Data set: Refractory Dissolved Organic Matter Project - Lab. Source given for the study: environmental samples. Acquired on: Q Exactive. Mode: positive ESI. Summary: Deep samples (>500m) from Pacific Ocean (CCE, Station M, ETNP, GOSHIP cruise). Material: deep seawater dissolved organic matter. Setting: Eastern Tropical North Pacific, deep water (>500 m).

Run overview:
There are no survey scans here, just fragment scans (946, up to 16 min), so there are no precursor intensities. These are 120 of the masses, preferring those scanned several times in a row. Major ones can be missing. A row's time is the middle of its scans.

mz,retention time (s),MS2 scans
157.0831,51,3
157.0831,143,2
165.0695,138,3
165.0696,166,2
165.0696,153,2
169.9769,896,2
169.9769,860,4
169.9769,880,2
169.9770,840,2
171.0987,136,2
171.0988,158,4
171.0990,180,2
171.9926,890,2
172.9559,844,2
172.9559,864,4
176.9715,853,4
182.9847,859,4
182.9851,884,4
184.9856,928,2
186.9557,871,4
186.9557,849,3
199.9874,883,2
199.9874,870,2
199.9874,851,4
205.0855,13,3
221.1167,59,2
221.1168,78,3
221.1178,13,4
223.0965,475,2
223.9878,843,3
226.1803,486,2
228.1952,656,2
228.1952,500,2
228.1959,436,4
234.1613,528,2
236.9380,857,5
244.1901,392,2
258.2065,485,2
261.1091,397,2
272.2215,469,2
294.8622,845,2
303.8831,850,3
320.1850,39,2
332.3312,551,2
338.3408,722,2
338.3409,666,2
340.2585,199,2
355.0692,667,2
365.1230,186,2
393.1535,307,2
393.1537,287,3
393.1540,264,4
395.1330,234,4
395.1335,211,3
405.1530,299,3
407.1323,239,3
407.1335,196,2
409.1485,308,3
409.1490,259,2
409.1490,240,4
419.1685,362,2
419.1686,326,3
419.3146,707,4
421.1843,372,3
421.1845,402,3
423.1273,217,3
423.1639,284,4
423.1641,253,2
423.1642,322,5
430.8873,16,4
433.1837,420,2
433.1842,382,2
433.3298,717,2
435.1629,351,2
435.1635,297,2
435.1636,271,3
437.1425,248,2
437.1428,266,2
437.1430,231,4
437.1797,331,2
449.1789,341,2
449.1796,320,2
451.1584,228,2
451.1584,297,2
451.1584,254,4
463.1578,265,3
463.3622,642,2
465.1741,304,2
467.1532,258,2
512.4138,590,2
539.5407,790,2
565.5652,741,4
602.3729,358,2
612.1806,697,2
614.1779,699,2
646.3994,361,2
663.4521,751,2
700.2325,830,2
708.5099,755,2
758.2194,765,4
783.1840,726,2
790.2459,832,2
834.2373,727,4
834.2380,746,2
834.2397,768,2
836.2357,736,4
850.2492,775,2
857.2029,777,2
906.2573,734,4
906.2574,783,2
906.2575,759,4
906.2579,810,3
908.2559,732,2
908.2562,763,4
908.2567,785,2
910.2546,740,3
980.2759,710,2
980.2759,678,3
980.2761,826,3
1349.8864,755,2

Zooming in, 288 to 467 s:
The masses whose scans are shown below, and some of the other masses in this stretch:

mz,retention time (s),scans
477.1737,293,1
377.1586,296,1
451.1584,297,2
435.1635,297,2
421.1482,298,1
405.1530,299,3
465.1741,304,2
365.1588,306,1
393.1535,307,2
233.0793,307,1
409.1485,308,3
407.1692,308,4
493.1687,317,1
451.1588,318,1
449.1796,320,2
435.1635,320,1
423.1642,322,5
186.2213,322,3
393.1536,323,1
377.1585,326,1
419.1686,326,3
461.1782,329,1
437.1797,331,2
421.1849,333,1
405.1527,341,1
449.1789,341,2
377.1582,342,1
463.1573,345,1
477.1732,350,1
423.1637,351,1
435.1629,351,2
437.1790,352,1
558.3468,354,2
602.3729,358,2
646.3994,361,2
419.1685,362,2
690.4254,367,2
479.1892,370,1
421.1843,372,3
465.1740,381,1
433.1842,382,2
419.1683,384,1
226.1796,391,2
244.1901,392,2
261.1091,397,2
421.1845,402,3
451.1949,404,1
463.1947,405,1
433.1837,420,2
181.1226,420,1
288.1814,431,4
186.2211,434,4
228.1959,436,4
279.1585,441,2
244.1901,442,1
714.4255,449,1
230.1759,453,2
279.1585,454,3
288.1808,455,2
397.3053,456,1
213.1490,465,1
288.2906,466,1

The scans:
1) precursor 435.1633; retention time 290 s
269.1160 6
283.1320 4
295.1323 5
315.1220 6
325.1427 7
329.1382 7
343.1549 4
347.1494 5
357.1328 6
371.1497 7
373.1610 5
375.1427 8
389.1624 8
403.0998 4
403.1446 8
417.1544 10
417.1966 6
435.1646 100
Tentative composition C22H27O9+.

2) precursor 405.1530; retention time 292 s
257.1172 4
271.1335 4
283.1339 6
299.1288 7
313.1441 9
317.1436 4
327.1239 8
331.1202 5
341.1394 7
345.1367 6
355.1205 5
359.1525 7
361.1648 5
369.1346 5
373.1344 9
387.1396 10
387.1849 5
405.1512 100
Tentative composition C21H25O8+.

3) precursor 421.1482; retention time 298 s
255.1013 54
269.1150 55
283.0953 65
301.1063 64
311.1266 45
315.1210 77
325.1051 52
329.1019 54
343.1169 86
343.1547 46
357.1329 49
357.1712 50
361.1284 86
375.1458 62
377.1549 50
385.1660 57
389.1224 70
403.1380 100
Tentative formulas, best first: C22H21N4O5+ 0.09.

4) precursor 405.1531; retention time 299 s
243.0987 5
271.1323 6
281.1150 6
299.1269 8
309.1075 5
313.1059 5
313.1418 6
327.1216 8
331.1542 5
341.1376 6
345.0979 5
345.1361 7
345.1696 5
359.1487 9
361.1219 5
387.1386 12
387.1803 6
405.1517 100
Ion formula C21H25O8+; adduct and structure open.

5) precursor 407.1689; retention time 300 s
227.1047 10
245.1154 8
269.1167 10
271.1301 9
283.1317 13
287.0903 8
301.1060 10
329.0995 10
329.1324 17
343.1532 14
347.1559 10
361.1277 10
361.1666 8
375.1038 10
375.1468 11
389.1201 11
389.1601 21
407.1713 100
Losses from the precursor: CH2O2 + H2O to 343.1532, C6H10O5 to 245.1154, C6H12O6 to 227.1047.

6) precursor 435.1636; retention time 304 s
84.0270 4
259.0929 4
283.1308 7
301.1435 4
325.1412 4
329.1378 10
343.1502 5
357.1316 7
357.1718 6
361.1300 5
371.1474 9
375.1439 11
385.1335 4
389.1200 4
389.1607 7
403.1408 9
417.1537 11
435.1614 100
Ion formula C22H27O9+; adduct and structure open.

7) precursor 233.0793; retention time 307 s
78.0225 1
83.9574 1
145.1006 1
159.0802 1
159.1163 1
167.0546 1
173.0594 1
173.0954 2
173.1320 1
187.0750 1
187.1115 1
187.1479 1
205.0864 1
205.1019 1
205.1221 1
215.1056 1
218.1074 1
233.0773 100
Fragments with one fitting formula: 145.1006 C11H13+.

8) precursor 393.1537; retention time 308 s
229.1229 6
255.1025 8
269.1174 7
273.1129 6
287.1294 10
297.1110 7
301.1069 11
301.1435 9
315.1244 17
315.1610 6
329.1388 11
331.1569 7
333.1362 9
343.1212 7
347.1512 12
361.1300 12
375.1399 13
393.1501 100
Ion formula C20H25O8+; adduct and structure open. A better scan would help confirm this.

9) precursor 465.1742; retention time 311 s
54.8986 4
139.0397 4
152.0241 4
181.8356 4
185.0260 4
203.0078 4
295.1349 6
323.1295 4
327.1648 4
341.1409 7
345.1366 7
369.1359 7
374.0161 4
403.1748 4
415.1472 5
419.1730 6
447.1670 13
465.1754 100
Ion formula C23H29O10+; adduct and structure open. A better scan would help confirm this.

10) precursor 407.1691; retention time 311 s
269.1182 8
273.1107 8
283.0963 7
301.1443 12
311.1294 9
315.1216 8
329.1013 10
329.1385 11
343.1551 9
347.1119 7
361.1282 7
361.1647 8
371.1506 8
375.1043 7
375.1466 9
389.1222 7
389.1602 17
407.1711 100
Not annotated.

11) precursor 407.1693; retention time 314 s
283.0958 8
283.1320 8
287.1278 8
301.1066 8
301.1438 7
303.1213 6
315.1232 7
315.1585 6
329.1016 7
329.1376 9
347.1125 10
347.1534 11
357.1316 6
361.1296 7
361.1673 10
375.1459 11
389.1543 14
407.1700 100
Likely formula C21H26O8 ([M+H]+, ion C21H27O8+).

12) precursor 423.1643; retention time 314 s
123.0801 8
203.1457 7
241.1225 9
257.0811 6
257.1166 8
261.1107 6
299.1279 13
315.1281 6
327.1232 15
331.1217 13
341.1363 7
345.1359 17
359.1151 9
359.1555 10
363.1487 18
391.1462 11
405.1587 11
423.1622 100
Ion formula C21H27O9+; adduct and structure open. A better scan would help confirm this.

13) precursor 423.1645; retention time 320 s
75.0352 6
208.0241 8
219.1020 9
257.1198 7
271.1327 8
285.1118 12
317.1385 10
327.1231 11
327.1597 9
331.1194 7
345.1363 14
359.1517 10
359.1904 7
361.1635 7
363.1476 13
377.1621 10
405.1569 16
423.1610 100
Ion formula C21H27O9+; adduct and structure open. A better scan would help confirm this.

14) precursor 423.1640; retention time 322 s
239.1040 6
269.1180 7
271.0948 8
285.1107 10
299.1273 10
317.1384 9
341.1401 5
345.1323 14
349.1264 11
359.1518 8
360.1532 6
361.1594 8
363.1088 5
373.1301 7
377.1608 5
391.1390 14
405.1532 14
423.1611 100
Ion formula C21H27O9+; adduct and structure open.

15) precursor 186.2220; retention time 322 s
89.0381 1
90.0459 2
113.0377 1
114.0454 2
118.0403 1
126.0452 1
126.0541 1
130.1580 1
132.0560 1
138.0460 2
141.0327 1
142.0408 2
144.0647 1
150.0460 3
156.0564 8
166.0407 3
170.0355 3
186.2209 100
Fragments with one fitting formula: 130.1580 C8H20N+.

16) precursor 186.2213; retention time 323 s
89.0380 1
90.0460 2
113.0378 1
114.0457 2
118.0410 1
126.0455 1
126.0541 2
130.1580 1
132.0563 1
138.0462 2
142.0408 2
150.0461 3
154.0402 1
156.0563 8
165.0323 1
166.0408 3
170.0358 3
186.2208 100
Tentative composition C12H28N+. This spectrum alone may not be enough to confirm it.

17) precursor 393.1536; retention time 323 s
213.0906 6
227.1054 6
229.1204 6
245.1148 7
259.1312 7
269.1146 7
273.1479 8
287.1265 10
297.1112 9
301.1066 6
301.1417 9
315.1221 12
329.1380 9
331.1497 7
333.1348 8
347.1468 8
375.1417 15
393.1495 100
Losses from the precursor: H2O to 375.1417, CH2O2 to 347.1468, CH2O2 + H2O to 329.1380, C6H12O6 to 213.0906.

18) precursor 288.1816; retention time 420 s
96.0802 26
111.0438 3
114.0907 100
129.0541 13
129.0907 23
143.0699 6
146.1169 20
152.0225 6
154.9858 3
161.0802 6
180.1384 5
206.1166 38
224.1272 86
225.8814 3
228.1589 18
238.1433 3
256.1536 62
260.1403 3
Losses from the precursor: C2H4O2 to 228.1589. Fragments with one fitting formula: 161.0802 C7H13O4+, 146.1169 C7H16NO2+, 143.0699 C7H11O3+, 129.0907 C7H13O2+, 129.0541 C6H9O3+, 114.0907 C6H12NO+, 96.0802 C6H10N+.

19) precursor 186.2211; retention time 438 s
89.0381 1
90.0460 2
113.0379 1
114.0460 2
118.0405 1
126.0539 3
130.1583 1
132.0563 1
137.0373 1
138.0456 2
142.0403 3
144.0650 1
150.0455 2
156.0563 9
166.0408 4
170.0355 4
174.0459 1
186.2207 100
Tentative composition C12H28N+. This spectrum alone may not be enough to confirm it.

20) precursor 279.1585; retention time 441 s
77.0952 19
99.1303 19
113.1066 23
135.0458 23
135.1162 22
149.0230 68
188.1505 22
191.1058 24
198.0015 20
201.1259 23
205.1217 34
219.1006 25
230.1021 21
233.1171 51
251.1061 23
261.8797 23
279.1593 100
Ion formula C16H23O4+; adduct and structure open.

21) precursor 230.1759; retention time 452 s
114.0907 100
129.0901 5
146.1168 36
Fragments with one fitting formula: 146.1168 C7H16NO2+, 129.0901 C7H13O2+, 114.0907 C6H12NO+.

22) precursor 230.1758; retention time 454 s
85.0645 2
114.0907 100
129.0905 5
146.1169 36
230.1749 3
Fragments with one fitting formula: 146.1169 C7H16NO2+, 129.0905 C7H13O2+, 114.0907 C6H12NO+.

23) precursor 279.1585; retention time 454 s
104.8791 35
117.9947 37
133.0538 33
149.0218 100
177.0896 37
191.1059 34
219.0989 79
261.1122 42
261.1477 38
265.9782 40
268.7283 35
Likely formula C16H22O4 ([M+H]+, ion C16H23O4+).

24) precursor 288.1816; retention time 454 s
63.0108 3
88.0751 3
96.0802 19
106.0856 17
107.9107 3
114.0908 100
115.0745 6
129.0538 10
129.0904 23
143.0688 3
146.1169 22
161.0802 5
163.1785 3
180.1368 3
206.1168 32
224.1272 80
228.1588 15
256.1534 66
Fragments with one fitting formula: 146.1169 C7H16NO2+, 129.0904 C7H13O2+, 129.0538 C6H9O3+, 115.0745 C6H11O2+, 114.0908 C6H12NO+, 106.0856 C4H12NO2+, 96.0802 C6H10N+.

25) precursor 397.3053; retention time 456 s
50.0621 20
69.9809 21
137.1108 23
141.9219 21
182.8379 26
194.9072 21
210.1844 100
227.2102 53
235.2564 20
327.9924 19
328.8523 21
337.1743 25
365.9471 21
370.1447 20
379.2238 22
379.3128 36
Tentative composition C22H41N2O4+.

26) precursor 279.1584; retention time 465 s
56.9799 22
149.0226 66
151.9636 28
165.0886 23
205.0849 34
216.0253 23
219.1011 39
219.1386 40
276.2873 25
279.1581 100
Tentatively Dibutyl phthalate, CCCCOC(=O)c1ccccc1C(=O)OCCCC or a related isomer (C16H22O4, [M+H]+).

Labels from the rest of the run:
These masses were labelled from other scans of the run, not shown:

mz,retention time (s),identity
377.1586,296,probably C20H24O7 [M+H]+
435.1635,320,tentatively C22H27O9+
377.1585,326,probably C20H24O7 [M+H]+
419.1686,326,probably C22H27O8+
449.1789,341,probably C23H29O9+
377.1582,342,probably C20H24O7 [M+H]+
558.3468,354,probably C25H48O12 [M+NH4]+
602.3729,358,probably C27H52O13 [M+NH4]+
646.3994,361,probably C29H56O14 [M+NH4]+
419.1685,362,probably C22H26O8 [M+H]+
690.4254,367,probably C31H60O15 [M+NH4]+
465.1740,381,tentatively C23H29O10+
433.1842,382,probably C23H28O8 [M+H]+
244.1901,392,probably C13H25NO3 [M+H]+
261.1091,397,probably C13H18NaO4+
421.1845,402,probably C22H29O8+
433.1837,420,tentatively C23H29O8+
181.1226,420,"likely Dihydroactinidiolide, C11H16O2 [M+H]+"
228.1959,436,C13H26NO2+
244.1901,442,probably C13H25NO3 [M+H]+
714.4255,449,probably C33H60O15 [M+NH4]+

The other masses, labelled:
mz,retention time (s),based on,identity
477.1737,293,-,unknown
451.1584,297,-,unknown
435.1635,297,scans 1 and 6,tentatively C22H27O9+
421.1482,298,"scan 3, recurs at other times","unknown (perhaps background, or a peak's tail)"
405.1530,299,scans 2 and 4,tentatively C21H25O8+
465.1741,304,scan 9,probably C23H29O10+
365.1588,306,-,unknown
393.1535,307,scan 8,probably C20H25O8+
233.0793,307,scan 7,unknown
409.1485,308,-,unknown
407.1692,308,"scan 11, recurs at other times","probably C21H26O8 [M+H]+ (perhaps background, or a peak's tail)"
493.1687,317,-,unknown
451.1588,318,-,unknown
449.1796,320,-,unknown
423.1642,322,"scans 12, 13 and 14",probably C21H27O9+
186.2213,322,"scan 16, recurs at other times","tentatively C12H28N+ (perhaps background, or a peak's tail)"
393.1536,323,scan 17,unknown
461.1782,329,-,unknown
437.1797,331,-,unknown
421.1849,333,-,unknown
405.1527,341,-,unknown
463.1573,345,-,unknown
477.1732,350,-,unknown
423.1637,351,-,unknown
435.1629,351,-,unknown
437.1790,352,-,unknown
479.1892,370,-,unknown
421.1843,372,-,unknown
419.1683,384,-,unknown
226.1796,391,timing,probably [M+H-H2O]+ of the molecule that gives 244.1901 (C13H25NO3)
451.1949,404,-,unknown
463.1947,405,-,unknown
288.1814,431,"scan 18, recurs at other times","unknown (perhaps background, or a peak's tail)"
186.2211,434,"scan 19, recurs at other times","tentatively C12H28N+ (perhaps background, or a peak's tail)"
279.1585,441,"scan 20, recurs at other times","probably C16H23O4+ (perhaps background, or a peak's tail)"
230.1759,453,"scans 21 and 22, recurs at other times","unknown (perhaps background, or a peak's tail)"
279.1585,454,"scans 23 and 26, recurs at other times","tentatively Dibutyl phthalate or an isomer, C16H22O4 [M+H]+, usually a lab contaminant (perhaps background, or a peak's tail)"
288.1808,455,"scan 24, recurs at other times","unknown (perhaps background, or a peak's tail)"
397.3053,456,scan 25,tentatively C22H41N2O4+
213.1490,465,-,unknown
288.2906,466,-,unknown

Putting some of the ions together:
- At 392 s, 2 masses probably come from one molecule, C13H25NO3: 244.1901 [M+H]+ and 226.1796 [M+H-H2O]+.